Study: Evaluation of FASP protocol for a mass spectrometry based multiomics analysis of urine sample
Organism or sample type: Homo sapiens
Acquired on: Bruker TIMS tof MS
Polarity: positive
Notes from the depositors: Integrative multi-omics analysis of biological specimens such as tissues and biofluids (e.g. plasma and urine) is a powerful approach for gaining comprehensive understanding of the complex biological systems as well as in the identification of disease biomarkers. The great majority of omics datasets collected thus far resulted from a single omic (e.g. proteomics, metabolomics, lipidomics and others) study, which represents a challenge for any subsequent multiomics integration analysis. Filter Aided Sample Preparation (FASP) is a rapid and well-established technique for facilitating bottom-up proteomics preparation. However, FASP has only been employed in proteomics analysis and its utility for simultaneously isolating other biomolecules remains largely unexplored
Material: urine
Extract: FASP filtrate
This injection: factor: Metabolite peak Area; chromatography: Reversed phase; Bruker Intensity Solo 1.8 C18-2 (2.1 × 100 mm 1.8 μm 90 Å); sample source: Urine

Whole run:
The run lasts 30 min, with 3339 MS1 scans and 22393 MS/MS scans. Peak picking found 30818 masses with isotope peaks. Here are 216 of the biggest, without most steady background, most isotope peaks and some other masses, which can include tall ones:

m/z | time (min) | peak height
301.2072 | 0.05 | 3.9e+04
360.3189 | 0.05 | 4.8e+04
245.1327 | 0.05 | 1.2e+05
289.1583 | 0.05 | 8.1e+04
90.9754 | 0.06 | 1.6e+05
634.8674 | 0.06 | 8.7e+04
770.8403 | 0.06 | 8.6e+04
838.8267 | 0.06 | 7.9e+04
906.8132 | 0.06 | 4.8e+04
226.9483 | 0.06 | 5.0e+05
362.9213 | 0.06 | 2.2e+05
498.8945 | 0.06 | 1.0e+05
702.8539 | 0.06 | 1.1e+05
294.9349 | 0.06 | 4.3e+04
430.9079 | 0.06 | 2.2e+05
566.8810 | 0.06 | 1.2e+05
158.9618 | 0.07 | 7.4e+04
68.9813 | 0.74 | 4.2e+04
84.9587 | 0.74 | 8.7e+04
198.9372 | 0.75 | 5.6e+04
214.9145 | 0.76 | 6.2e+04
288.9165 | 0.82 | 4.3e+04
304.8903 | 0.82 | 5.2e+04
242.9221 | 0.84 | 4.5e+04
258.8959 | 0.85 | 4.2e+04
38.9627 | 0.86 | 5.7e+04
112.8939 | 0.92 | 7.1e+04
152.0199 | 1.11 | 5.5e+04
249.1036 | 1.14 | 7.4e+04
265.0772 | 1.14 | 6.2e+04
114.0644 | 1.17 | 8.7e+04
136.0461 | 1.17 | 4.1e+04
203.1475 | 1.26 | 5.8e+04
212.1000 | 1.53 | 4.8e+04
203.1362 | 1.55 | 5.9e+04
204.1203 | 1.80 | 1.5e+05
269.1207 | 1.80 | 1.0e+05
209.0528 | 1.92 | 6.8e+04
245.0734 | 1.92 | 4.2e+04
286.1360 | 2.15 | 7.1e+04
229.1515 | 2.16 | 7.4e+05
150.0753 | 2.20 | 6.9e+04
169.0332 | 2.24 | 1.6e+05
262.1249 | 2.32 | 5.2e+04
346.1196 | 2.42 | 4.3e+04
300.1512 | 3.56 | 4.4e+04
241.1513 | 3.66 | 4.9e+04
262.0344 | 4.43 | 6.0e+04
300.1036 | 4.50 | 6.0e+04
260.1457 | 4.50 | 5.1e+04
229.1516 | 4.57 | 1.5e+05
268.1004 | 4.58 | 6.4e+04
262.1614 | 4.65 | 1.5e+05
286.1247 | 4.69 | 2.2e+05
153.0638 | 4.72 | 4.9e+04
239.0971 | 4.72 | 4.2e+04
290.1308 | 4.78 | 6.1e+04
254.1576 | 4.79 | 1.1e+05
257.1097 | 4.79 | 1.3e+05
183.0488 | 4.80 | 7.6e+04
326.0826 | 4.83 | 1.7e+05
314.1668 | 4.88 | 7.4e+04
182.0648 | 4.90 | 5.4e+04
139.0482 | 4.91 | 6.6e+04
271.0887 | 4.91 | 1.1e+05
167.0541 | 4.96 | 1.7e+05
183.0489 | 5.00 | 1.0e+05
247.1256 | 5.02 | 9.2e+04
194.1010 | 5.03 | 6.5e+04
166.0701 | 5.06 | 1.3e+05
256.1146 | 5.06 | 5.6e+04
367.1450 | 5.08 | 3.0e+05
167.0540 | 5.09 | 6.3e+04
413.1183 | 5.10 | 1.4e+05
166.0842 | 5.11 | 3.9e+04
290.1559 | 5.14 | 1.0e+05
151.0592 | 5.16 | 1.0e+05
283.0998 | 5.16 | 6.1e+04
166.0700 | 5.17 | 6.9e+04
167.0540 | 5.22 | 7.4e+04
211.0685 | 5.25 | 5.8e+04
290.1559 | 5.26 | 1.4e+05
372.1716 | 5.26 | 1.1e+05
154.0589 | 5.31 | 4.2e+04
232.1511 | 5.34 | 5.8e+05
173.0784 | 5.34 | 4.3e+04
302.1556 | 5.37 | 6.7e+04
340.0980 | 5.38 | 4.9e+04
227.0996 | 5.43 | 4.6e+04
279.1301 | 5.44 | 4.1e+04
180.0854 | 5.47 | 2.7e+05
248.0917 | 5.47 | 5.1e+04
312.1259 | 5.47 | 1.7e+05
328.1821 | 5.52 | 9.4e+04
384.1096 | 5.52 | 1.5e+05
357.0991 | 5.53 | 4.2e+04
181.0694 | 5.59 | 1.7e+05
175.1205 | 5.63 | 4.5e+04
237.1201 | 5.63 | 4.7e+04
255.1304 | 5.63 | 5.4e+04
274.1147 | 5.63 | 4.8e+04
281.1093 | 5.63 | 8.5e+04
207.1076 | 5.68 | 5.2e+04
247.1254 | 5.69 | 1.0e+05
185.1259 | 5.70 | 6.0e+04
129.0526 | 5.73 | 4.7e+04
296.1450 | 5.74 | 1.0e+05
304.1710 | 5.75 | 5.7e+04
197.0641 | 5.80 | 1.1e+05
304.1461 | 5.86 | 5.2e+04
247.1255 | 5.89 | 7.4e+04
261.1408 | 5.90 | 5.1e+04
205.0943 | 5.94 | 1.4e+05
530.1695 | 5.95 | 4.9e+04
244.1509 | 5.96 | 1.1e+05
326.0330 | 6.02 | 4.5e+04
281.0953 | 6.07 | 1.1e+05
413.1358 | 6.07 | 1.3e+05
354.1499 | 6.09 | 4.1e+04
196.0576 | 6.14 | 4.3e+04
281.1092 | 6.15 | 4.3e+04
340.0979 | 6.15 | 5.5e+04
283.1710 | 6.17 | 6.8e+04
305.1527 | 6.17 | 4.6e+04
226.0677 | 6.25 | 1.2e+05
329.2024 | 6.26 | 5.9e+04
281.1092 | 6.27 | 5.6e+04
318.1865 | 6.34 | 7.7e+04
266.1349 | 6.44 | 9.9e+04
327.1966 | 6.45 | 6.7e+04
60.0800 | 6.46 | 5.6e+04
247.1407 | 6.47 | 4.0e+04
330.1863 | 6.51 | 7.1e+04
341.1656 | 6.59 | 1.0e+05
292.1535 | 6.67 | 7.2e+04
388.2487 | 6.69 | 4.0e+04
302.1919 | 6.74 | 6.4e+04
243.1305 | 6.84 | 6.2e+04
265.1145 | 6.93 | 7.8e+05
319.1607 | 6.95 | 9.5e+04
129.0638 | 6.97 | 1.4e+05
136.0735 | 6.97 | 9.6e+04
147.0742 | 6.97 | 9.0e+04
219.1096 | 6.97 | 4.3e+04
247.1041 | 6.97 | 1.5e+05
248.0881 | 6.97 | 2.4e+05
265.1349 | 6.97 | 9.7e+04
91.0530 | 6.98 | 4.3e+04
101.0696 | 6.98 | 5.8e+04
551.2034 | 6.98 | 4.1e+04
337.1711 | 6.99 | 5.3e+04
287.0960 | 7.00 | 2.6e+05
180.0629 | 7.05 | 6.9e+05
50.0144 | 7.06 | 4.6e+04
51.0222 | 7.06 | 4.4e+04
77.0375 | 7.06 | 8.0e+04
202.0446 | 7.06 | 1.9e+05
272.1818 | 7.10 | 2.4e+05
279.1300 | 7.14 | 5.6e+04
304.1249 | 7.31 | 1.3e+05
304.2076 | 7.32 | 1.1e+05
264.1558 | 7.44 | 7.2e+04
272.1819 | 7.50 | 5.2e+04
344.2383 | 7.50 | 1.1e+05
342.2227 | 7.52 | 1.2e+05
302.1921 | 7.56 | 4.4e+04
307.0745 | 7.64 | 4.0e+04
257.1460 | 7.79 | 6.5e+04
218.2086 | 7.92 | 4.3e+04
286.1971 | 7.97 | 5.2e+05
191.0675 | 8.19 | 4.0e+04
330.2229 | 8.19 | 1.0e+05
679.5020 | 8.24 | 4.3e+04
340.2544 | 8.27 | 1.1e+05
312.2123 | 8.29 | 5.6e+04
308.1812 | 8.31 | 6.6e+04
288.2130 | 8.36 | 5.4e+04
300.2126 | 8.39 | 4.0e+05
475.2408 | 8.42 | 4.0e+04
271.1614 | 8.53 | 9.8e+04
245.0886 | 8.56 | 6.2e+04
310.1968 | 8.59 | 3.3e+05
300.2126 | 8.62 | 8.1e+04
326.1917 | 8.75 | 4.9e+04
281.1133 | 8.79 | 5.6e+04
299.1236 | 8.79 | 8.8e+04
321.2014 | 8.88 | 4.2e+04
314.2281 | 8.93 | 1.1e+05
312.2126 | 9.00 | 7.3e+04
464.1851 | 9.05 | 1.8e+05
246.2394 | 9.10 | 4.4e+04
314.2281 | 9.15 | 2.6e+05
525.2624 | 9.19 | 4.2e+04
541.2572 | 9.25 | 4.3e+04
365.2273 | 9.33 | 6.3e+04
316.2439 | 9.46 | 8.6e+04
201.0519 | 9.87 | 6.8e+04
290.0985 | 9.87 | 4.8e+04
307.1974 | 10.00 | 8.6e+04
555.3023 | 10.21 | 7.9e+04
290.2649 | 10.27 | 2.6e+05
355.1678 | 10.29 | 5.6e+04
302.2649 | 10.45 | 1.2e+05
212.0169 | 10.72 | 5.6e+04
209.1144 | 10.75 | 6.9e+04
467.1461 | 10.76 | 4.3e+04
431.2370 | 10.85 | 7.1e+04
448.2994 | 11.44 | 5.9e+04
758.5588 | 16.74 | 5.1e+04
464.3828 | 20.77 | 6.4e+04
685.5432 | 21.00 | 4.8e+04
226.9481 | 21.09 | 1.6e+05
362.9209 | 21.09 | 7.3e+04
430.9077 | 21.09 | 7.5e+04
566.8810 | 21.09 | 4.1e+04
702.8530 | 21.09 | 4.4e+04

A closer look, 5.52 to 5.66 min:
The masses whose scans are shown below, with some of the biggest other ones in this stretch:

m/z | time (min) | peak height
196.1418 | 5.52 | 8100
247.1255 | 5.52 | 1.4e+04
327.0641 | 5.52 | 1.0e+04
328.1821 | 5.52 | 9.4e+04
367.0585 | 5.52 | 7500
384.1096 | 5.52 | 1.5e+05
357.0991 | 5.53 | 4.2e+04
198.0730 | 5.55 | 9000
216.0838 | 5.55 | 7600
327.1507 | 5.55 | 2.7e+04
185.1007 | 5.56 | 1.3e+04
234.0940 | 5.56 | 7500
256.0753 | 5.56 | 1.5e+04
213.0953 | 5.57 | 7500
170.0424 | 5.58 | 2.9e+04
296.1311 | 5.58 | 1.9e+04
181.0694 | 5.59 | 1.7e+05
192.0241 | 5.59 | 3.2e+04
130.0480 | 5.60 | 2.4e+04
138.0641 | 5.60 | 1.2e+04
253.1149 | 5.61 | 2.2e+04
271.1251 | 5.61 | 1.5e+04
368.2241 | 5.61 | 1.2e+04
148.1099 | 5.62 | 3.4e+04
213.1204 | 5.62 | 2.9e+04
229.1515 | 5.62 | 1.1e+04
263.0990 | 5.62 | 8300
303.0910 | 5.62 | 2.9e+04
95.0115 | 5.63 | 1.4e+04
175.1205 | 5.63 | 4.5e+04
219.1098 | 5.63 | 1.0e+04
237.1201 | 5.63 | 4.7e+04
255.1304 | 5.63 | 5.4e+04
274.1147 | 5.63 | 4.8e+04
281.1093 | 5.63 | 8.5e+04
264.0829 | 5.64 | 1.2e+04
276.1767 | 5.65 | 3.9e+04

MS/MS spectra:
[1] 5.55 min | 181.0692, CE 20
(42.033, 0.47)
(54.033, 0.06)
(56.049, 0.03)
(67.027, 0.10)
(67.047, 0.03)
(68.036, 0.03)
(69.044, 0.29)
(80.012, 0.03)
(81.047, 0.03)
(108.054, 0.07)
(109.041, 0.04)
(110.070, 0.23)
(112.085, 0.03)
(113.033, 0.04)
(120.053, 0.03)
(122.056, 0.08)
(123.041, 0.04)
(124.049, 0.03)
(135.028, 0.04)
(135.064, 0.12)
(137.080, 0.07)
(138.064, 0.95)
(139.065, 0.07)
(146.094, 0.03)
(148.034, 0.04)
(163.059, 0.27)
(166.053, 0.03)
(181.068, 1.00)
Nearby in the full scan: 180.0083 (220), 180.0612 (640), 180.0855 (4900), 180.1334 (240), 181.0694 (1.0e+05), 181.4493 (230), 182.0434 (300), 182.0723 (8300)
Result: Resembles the [M+H]+ spectrum of 3-Methylxanthine (Cn1c(=O)[nH]c(=O)c2nc[nH]c21, m/z 167.0564); the precursor differs by +CH2. Ion C7H9N4O2+, neutral C7H8N4O2. Suggests one more CH2 (methylated form or homolog). Treat the relationship as a lead only.
Peak assignments: 42.033 = C2H4N+; 54.033 = C3H4N+; 56.049 = C3H6N+; 67.027 = C3H3N2+; 69.044 = C3H5N2+; 108.054 = C5H6N3+ (C2H3NO2 lost); 110.070 = C5H8N3+ (C2HNO2 lost); 113.033 = C4H5N2O2+ (C3H4N2 lost); 124.049 = C5H6N3O+ (C2H3NO lost); 137.080 = C6H9N4+ (CO2 lost); 138.064 = C6H8N3O+ (HNCO lost); 163.059 = C7H7N4O+ (H2O lost)

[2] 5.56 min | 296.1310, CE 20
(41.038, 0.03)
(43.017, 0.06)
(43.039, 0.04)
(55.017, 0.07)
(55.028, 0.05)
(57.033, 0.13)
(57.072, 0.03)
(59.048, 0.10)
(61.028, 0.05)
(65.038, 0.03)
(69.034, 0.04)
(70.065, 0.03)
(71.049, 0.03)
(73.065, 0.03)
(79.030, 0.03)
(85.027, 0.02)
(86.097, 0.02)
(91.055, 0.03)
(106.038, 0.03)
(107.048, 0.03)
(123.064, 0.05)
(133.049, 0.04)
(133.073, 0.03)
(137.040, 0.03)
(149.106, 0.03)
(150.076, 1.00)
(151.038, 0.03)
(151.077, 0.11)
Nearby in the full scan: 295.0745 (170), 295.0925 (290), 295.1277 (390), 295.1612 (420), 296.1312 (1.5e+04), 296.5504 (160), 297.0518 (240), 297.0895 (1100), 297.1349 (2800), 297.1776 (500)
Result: Tentative composition C12H18N5O4+.
Peak assignments: 43.017 = C2H3O+; 55.017 = C3H3O+; 55.028 = C2H3N2+; 57.033 = C3H5O+; 59.048 = C3H7O+; 61.028 = C2H5O2+; 69.034 = C4H5O+
Structure candidates for C12H17N5O4 [M+H]+, most likely first: N(6),2'-O-dimethyladenosine, CNc1ncnc2c1ncn2C1OC(CO)C(O)C1OC: 22%; COC1C(O)C(CO)OC1n1cnc2c(=N)n(C)cnc21: 6%; CNc1ncnc2c1ncn2C1OC(CO)C(OC)C1O: 5%; COC1C(CO)OC(n2cnc3c(=N)n(C)cnc32)C1O: 3%; something else: 64%

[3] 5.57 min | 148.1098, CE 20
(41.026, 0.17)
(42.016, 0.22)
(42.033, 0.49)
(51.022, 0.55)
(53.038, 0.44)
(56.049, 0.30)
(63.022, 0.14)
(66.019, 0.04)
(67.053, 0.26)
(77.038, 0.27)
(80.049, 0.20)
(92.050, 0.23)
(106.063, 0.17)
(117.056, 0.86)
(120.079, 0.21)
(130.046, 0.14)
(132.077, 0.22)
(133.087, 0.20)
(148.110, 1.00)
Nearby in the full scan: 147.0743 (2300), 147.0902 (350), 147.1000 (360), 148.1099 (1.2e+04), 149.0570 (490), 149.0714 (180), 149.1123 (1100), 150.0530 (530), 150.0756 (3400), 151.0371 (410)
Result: Ion formula C10H14N+; adduct and structure open. A better scan would help confirm this.
Peak assignments: 42.033 = C2H4N+; 51.022 = C4H3+ (C6H11N lost); 53.038 = C4H5+ (C6H9N lost); 56.049 = C3H6N+ (C7H8 lost); 63.022 = C5H3+ (C5H11N lost); 67.053 = C5H7+ (C5H7N lost); 77.038 = C6H5+ (C4H9N lost); 80.049 = C5H6N+ (C5H8 lost); 92.050 = C6H6N+ (C4H8 lost); 106.063 = C7H8N+ (C3H6 lost); 120.079 = C8H10N+ (C2H4 lost); 148.110 = precursor
Structure candidates for C10H13N [M+H]+, most likely first: N-methyl-1,2,3,4-tetrahydroquinoline, CN1CCCc2ccccc21: 15%; 4-azapentacyclo[5.4.0.02,6.03,10.05,9]undecane, C1C2C3CC4C1C1C2NC3C41: 11%; 3,7-dimethylocta-2,4,6-trienenitrile, CC(C)=CC=CC(C)=CC#N: 7%; something else: 67%

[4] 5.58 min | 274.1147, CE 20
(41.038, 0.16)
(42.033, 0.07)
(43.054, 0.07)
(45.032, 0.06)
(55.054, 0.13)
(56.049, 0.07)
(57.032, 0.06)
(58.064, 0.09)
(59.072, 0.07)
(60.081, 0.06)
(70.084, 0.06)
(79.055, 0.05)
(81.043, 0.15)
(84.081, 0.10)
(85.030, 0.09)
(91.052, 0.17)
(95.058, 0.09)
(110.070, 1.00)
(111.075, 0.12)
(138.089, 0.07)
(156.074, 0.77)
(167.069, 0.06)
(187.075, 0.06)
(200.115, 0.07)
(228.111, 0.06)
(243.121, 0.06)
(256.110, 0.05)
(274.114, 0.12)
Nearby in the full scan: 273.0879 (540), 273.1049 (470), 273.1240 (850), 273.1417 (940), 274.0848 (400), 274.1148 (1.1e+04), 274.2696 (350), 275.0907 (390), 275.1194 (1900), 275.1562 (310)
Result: [M+H]+ of C14H15N3O3; a weak lead is O=C(Cc1ccccc1)NC(Cc1cnc[nH]1)C(=O)O or something close to it. Class: Carboxylic acids and derivatives.
Peak assignments: 41.038 = C3H5+; 42.033 = C2H4N+; 43.054 = C3H7+; 45.032 = C2H5O+; 55.054 = C4H7+; 56.049 = C3H6N+; 57.032 = C3H5O+; 58.064 = C3H8N+; 60.081 = C3H10N+; 79.055 = C6H7+; 81.043 = C4H5N2+; 84.081 = C5H10N+; 85.030 = C4H5O2+; 91.052 = C7H7+; 110.070 = C5H8N3+; 138.089 = C8H12NO+; 156.074 = C6H10N3O2+; 167.069 = C9H11O3+; 187.075 = C12H11O2+ (C2H5N3O lost); 228.111 = C13H14N3O+ (CH2O2 lost); 256.110 = C14H14N3O2+ (H2O lost)
Structure candidates for C14H15N3O3 [M+H]+, most likely first: O=C(Cc1ccccc1)NC(Cc1cnc[nH]1)C(=O)O: 48%; something else: 52%

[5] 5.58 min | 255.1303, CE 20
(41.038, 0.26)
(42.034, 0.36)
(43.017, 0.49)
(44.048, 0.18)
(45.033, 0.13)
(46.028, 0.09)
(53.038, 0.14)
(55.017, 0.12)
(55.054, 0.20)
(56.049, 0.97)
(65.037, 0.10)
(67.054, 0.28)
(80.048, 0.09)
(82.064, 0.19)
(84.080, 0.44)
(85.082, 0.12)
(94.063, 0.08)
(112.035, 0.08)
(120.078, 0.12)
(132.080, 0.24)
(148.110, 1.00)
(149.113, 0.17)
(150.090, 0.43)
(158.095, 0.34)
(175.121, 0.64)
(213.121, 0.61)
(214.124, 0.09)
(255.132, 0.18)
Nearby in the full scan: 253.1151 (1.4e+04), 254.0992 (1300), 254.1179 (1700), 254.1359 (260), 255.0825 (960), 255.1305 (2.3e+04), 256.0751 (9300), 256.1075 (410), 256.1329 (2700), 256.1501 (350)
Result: Tentative composition C12H19N2O4+. This ion alone may not settle the call.
Peak assignments: 41.038 = C3H5+; 42.034 = C2H4N+; 43.017 = C2H3O+; 44.048 = C2H6N+; 45.033 = C2H5O+; 46.028 = CH4NO+; 53.038 = C4H5+; 55.017 = C3H3O+; 55.054 = C4H7+; 56.049 = C3H6N+; 65.037 = C5H5+; 67.054 = C5H7+; 80.048 = C5H6N+; 82.064 = C5H8N+; 84.080 = C5H10N+; 94.063 = C6H8N+; 132.080 = C9H10N+; 148.110 = C10H14N+; 150.090 = C9H12NO+; 158.095 = C11H12N+; 175.121 = C11H15N2+ (CH4O4 lost); 213.121 = C10H17N2O3+ (C2H2O lost); 255.132 = precursor

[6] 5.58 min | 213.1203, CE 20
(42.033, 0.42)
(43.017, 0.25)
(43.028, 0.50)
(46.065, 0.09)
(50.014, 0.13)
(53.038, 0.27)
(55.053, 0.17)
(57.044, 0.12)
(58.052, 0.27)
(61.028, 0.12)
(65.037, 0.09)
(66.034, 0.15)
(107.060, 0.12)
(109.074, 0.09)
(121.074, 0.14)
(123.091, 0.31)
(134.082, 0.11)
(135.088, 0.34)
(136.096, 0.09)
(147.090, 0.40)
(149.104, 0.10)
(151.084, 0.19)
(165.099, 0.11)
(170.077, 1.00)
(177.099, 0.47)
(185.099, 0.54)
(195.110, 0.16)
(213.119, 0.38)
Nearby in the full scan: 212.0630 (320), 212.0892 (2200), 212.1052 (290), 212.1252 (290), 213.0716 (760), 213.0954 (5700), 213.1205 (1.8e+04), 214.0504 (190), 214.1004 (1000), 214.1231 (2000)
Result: Elutes with scan 5, whose fragments include this mass, so it may be a piece formed before the scan. Without that clue: Ion C10H17N2O3+, likely [M+H]+ of C10H16N2O3; structure open.
Peak assignments: 42.033 = C2H4N+; 43.017 = C2H3O+; 46.065 = C2H8N+; 53.038 = C4H5+; 55.053 = C4H7+; 57.044 = C2H5N2+; 61.028 = C2H5O2+; 65.037 = C5H5+; 66.034 = C4H4N+; 107.060 = C6H7N2+; 109.074 = C6H9N2+; 121.074 = C7H9N2+ (C3H8O3 lost); 123.091 = C7H11N2+ (C3H6O3 lost); 134.082 = C5H12NO3+ (C5H5N lost); 136.096 = C5H14NO3+ (C5H3N lost); 147.090 = C9H11N2+; 151.084 = C8H11N2O+ (C2H6O2 lost); 195.110 = C10H15N2O2+ (H2O lost)

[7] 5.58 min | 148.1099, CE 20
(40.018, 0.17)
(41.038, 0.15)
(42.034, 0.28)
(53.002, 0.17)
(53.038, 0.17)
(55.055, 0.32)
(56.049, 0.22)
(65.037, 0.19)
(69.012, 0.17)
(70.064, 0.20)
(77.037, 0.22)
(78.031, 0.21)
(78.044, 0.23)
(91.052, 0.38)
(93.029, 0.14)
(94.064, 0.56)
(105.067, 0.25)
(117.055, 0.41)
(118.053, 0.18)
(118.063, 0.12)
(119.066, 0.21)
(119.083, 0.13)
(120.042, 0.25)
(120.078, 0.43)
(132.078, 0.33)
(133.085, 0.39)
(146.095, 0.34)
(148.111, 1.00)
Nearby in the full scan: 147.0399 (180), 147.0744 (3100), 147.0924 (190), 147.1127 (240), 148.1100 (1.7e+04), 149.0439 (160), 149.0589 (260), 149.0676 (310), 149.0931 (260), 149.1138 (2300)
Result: Comes out with scan 5, which has this ion among its fragments, so it may be a piece formed before the scan. Going by this scan only: Ion formula C10H14N+; adduct and structure open. A better scan would help confirm this.

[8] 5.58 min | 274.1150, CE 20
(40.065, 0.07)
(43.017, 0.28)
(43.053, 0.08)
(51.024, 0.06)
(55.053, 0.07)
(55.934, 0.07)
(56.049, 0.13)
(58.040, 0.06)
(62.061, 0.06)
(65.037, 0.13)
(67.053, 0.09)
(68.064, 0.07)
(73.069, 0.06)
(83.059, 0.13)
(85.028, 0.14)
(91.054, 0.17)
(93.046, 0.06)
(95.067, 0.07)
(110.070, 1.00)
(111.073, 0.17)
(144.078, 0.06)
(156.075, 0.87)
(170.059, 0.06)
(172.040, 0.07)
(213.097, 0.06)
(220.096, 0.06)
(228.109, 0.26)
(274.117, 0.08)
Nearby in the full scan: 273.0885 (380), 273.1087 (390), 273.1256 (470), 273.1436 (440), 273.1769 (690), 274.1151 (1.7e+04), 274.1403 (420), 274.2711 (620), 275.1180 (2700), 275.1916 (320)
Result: [M+H]+ of C14H15N3O3; a weak lead is O=C(Cc1ccccc1)NC(Cc1cnc[nH]1)C(=O)O or something close to it. Class: Carboxylic acids and derivatives.
Peak assignments: 43.017 = C2H3O+; 43.053 = C3H7+; 51.024 = C4H3+; 55.053 = C4H7+; 56.049 = C3H6N+; 62.061 = C2H8NO+; 65.037 = C5H5+; 67.053 = C5H7+; 83.059 = C4H7N2+; 85.028 = C4H5O2+; 91.054 = C7H7+; 93.046 = C5H5N2+; 110.070 = C5H8N3+; 156.075 = C6H10N3O2+; 170.059 = C11H8NO+; 172.040 = C10H6NO2+; 220.096 = C12H14NO3+ (C2H2N2 lost); 228.109 = C13H14N3O+ (CH2O2 lost); 274.117 = precursor
Structure candidates for C14H15N3O3 [M+H]+, most likely first: O=C(Cc1ccccc1)NC(Cc1cnc[nH]1)C(=O)O: 48%; something else: 52%

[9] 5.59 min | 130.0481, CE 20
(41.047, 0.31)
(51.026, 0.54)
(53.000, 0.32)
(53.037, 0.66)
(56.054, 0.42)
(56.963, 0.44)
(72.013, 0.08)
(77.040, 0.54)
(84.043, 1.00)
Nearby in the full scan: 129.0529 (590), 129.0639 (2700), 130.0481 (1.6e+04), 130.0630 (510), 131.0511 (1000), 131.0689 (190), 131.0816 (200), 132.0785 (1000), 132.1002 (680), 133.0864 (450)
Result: Tentative composition C5H8NO3+.

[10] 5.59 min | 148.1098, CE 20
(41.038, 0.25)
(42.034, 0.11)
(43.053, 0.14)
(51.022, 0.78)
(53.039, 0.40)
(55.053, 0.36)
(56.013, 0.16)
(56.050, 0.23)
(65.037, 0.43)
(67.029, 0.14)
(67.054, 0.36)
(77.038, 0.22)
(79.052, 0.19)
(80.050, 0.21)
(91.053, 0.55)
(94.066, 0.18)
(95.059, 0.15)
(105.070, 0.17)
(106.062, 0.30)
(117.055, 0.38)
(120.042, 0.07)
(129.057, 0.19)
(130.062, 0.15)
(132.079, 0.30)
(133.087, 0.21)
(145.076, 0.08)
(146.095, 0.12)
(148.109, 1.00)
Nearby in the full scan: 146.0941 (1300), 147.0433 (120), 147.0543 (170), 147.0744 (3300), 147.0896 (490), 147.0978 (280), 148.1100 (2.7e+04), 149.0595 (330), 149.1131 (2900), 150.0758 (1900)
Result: Elutes with scan 5, which has this ion among its fragments, so it may be a piece broken off in the ion source. From this scan alone: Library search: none. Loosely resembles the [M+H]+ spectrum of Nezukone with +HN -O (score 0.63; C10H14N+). Ranked ion formulas (unconfirmed): C10H14N+, score 0.66. Under C10H14N+: assigned product ions: 132.079 C9H10N+, 105.070 C8H9+, 94.066 C6H8N+, 91.053 C7H7+, 80.050 C5H6N+, 79.052 C6H7+, 77.038 C6H5+, 67.054 C5H7+, 65.037 C5H5+, 56.050 C3H6N+, 55.053 C4H7+, 53.039 C4H5+, 51.022 C4H3+, 43.053 C3H7+, 42.034 C2H4N+, 41.038 C3H5+. Losses from the precursor: C3H6 to 106.062.

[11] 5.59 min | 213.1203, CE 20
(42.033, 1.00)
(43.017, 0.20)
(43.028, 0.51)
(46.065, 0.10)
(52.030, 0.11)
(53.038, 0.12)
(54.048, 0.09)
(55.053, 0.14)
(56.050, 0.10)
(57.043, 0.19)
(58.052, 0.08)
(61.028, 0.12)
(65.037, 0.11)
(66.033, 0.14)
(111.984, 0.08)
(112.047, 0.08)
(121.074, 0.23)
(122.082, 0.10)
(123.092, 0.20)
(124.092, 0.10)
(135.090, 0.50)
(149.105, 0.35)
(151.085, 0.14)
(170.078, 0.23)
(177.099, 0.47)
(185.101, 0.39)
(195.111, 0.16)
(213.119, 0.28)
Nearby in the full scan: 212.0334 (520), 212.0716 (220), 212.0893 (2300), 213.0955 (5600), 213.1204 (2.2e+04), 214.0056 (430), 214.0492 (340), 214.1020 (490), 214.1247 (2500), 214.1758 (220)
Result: Elutes with scan 5, which has this ion among its fragments, so it may be a piece formed before the scan. From this scan alone: Ion C10H17N2O3+, likely [M+H]+ of C10H16N2O3; structure open.
Peak assignments: 42.033 = C2H4N+; 43.017 = C2H3O+; 46.065 = C2H8N+; 53.038 = C4H5+; 55.053 = C4H7+; 56.050 = C3H6N+; 57.043 = C2H5N2+; 61.028 = C2H5O2+; 65.037 = C5H5+; 66.033 = C4H4N+; 121.074 = C7H9N2+ (C3H8O3 lost); 122.082 = C4H12NO3+ (C6H5N lost); 123.092 = C7H11N2+ (C3H6O3 lost); 135.090 = C8H11N2+ (C2H6O3 lost); 149.105 = C9H13N2+ (CH2O2 + H2O lost); 151.085 = C8H11N2O+ (C2H6O2 lost); 195.111 = C10H15N2O2+ (H2O lost)

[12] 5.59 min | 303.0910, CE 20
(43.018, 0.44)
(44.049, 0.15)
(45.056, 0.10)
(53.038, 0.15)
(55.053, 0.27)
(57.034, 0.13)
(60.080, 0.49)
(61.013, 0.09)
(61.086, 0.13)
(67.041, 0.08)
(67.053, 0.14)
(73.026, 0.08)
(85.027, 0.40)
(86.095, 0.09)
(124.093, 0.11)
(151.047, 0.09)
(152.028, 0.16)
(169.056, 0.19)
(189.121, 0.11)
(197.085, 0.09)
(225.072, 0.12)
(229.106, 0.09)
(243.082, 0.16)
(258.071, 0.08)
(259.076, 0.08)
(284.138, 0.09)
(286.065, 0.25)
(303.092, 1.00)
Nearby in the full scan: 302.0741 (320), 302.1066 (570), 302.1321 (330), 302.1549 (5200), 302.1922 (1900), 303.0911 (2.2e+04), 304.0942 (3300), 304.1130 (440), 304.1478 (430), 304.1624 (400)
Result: Ion C13H16N2NaO5+, likely [M+Na]+ of C13H16N2O5; structure open. Class: Carboxylic acids and derivatives. This ion alone may not settle the call.
Peak assignments: 43.018 = C2H3O+; 44.049 = C2H6N+; 53.038 = C4H5+; 55.053 = C4H7+; 57.034 = C3H5O+; 60.080 = C3H10N+; 86.095 = C5H12N+; 151.047 = C5H8N2NaO2+; 169.056 = C5H10N2NaO3+; 258.071 = C12H13NNaO4+ (CH3NO lost); 286.065 = C13H13NNaO5+ (NH3 lost); 303.092 = precursor

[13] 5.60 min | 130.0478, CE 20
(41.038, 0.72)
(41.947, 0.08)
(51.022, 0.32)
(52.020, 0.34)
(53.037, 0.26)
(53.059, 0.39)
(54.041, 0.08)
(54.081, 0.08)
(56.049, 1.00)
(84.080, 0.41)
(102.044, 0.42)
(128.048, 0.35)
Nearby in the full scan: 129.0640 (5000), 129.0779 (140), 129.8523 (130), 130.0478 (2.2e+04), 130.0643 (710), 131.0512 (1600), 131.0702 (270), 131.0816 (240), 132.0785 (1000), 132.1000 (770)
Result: Ion C5H8NO3+, likely [M+H]+ of C5H7NO3; structure open. A better scan would help confirm this.
Peak assignments: 41.038 = C3H5+ (C2H3NO3 lost); 51.022 = C4H3+ (CH5NO3 lost); 52.020 = C3H2N+ (C2H6O3 lost); 53.037 = C4H5+ (CH3NO3 lost); 56.049 = C3H6N+ (C2H2O3 lost)
Structure candidates for C5H7NO3 [M+H]+, most likely first: Pyroglutamic acid, O=C1CCC(C(=O)O)N1: 23%; 4-hydroxy-2,3-dihydro-1H-pyrrole-2-carboxylic acid, O=C(O)C1CC(O)=CN1: 10%; 3,6-dihydro-2H-oxazine-6-carboxylic acid, O=C(O)C1C=CCNO1: 6%; 6-oxa-1-azabicyclo[3.1.0]hexane-2-carboxylic acid, O=C(O)C1CCC2ON21: 3%; 2-amino-3-oxopent-4-enoic acid, C=CC(=O)C(N)C(=O)O: 3%; something else: 55%

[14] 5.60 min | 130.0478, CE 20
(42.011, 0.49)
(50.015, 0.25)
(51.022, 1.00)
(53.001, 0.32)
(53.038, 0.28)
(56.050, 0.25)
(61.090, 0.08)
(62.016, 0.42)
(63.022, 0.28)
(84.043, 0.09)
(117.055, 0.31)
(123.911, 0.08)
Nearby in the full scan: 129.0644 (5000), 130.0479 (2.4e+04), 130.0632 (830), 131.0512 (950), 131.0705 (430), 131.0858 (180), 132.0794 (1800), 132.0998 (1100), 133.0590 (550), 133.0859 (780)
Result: Ion C5H8NO3+, likely [M+H]+ of C5H7NO3; structure open. A better scan would help confirm this.
Peak assignments: 51.022 = C4H3+ (CH5NO3 lost); 53.001 = C3HO+ (C2H7NO2 lost); 53.038 = C4H5+ (CH3NO3 lost); 56.050 = C3H6N+ (C2H2O3 lost); 84.043 = C4H6NO+ (CH2O2 lost)
Structure candidates for C5H7NO3 [M+H]+, most likely first: Pyroglutamic acid, O=C1CCC(C(=O)O)N1: 8%; 4-hydroxy-2,3-dihydro-1H-pyrrole-2-carboxylic acid, O=C(O)C1CC(O)=CN1: 3%; something else: 89%

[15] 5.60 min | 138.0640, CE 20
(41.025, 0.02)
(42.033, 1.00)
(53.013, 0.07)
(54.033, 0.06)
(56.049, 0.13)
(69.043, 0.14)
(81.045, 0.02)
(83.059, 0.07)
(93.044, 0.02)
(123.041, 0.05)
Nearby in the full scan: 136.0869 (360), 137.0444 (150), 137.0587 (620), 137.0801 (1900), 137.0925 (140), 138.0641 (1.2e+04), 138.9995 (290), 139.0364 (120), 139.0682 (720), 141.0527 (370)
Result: Appears at about the same time as scan 1, whose fragments include this mass, so it may be a piece formed before the scan. From this scan alone: Ion C6H8N3O+, likely [M+H]+ of C6H7N3O; structure open.
Peak assignments: 42.033 = C2H4N+ (C4H4N2O lost); 53.013 = C2HN2+ (C4H7NO lost); 54.033 = C3H4N+ (C3H4N2O lost); 56.049 = C3H6N+ (C3H2N2O lost); 69.043 = C3H5N2+ (C3H3NO lost); 83.059 = C4H7N2+ (C2HNO lost)

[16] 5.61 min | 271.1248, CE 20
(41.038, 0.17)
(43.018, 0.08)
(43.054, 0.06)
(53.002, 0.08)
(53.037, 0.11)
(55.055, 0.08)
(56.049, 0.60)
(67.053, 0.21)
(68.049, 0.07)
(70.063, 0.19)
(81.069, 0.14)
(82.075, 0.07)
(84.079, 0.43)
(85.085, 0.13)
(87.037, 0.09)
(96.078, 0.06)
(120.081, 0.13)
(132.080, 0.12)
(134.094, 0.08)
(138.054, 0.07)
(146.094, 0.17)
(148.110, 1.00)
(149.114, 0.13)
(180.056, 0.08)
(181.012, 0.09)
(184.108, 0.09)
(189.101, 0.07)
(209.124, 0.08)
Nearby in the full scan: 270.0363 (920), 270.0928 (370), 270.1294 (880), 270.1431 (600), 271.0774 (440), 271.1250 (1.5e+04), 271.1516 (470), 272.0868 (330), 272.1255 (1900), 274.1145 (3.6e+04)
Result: Tentative composition C12H19N2O5+. This ion alone may not settle the call.
Peak assignments: 41.038 = C3H5+; 43.018 = C2H3O+; 43.054 = C3H7+; 53.002 = C3HO+; 53.037 = C4H5+; 55.055 = C4H7+; 56.049 = C3H6N+; 67.053 = C5H7+; 68.049 = C4H6N+; 70.063 = C4H8N+; 81.069 = C6H9+; 84.079 = C5H10N+; 96.078 = C6H10N+; 120.081 = C8H10N+; 132.080 = C9H10N+; 134.094 = C9H12N+; 138.054 = C7H8NO2+; 146.094 = C10H12N+; 148.110 = C10H14N+; 189.101 = C11H13N2O+

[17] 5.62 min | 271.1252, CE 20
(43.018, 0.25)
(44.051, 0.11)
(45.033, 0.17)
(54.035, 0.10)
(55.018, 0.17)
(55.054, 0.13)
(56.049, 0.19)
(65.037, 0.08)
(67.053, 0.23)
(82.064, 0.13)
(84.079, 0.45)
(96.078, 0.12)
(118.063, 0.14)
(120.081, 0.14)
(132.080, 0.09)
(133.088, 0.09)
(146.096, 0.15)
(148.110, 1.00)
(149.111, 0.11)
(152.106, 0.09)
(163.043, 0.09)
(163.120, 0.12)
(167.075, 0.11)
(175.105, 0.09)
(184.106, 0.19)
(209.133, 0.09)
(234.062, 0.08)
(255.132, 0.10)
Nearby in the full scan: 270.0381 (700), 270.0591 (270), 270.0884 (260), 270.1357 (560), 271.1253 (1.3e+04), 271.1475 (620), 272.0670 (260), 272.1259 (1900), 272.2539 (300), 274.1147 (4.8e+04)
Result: Tentative composition C12H19N2O5+. This ion alone may not settle the call.
Peak assignments: 43.018 = C2H3O+; 45.033 = C2H5O+; 54.035 = C3H4N+; 55.018 = C3H3O+; 55.054 = C4H7+; 56.049 = C3H6N+; 65.037 = C5H5+; 67.053 = C5H7+; 82.064 = C5H8N+; 84.079 = C5H10N+; 118.063 = C8H8N+; 120.081 = C8H10N+; 132.080 = C9H10N+; 146.096 = C10H12N+; 148.110 = C10H14N+; 152.106 = C9H14NO+; 163.120 = C10H15N2+

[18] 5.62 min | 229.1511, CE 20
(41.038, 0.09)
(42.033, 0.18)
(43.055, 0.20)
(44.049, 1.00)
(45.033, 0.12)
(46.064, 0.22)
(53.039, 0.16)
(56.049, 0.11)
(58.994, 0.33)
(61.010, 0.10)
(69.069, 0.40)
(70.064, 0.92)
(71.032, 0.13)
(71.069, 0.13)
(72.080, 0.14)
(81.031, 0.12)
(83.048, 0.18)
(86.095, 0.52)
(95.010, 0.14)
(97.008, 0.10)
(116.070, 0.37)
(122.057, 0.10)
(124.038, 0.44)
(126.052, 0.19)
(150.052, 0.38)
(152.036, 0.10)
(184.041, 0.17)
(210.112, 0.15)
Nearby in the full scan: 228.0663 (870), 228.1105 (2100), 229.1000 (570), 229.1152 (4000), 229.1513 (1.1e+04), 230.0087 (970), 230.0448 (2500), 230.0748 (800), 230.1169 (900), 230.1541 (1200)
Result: Ion C11H21N2O3+, likely [M+H]+ of C11H20N2O3; structure open. Class: Carboxylic acids and derivatives. A better scan would help confirm this.
Peak assignments: 41.038 = C3H5+; 42.033 = C2H4N+; 43.055 = C3H7+; 44.049 = C2H6N+; 45.033 = C2H5O+; 46.064 = C2H8N+; 53.039 = C4H5+; 56.049 = C3H6N+; 69.069 = C5H9+; 70.064 = C4H8N+; 72.080 = C4H10N+; 83.048 = C5H7O+; 86.095 = C5H12N+; 95.010 = C5H3O2+; 116.070 = C5H10NO2+; 124.038 = C6H6NO2+

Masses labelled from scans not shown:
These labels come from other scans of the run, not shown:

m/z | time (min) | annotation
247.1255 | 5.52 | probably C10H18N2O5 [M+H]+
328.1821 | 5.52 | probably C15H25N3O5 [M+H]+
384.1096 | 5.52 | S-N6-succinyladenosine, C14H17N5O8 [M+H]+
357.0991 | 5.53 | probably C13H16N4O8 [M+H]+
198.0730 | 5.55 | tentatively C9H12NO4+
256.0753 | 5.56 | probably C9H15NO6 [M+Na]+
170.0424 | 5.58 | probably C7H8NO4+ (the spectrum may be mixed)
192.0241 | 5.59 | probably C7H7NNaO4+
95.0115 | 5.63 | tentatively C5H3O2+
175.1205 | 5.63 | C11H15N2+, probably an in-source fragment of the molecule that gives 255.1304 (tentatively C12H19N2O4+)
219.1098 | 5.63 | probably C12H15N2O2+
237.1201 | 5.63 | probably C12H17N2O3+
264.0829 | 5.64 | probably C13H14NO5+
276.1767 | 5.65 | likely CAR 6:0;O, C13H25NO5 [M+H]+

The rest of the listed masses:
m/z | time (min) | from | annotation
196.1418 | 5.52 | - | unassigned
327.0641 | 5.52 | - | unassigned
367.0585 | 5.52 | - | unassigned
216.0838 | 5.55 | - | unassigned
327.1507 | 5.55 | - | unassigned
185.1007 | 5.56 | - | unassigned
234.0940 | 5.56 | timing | probably [M+H]+ of the molecule that gives 256.0753 (C9H15NO6)
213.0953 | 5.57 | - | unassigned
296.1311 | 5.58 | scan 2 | tentatively C12H18N5O4+
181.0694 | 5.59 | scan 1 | probably C7H8N4O2 [M+H]+
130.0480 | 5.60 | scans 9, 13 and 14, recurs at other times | probably C5H7NO3 [M+H]+ (perhaps background, or a peak's tail)
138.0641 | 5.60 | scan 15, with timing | C6H8N3O+, probably an in-source fragment of the molecule that gives 181.0694 (C7H8N4O2)
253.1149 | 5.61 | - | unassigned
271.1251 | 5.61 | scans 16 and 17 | tentatively C12H19N2O5+
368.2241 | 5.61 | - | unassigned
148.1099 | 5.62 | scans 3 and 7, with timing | C10H14N+, probably an in-source fragment of the molecule that gives 255.1304 (tentatively C12H19N2O4+)
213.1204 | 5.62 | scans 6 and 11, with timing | C10H17N2O3+, probably an in-source fragment of the molecule that gives 255.1304 (tentatively C12H19N2O4+)
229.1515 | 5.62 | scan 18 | probably C11H20N2O3 [M+H]+
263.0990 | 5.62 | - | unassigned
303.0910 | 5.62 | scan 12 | probably C13H16N2O5 [M+Na]+
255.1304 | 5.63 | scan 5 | tentatively C12H19N2O4+
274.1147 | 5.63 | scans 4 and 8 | tentatively O=C(Cc1ccccc1)NC(Cc1cnc[nH]1)C(=O)O or an isomer, C14H15N3O3 [M+H]+
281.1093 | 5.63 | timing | probably [M+H]+ of the molecule that gives 303.0910 (C13H16N2O5)

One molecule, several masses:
- At 5.56 min, 2 masses probably come from one molecule, C9H15NO6: 256.0753 [M+Na]+ and 234.0940 [M+H]+.
- At 5.59 min, 2 masses probably come from one molecule, C7H8N4O2: 181.0694 [M+H]+ and 138.0641 fragment.
- At 5.62 min, 2 masses probably come from one molecule, C13H16N2O5: 303.0910 [M+Na]+ and 281.1093 [M+H]+.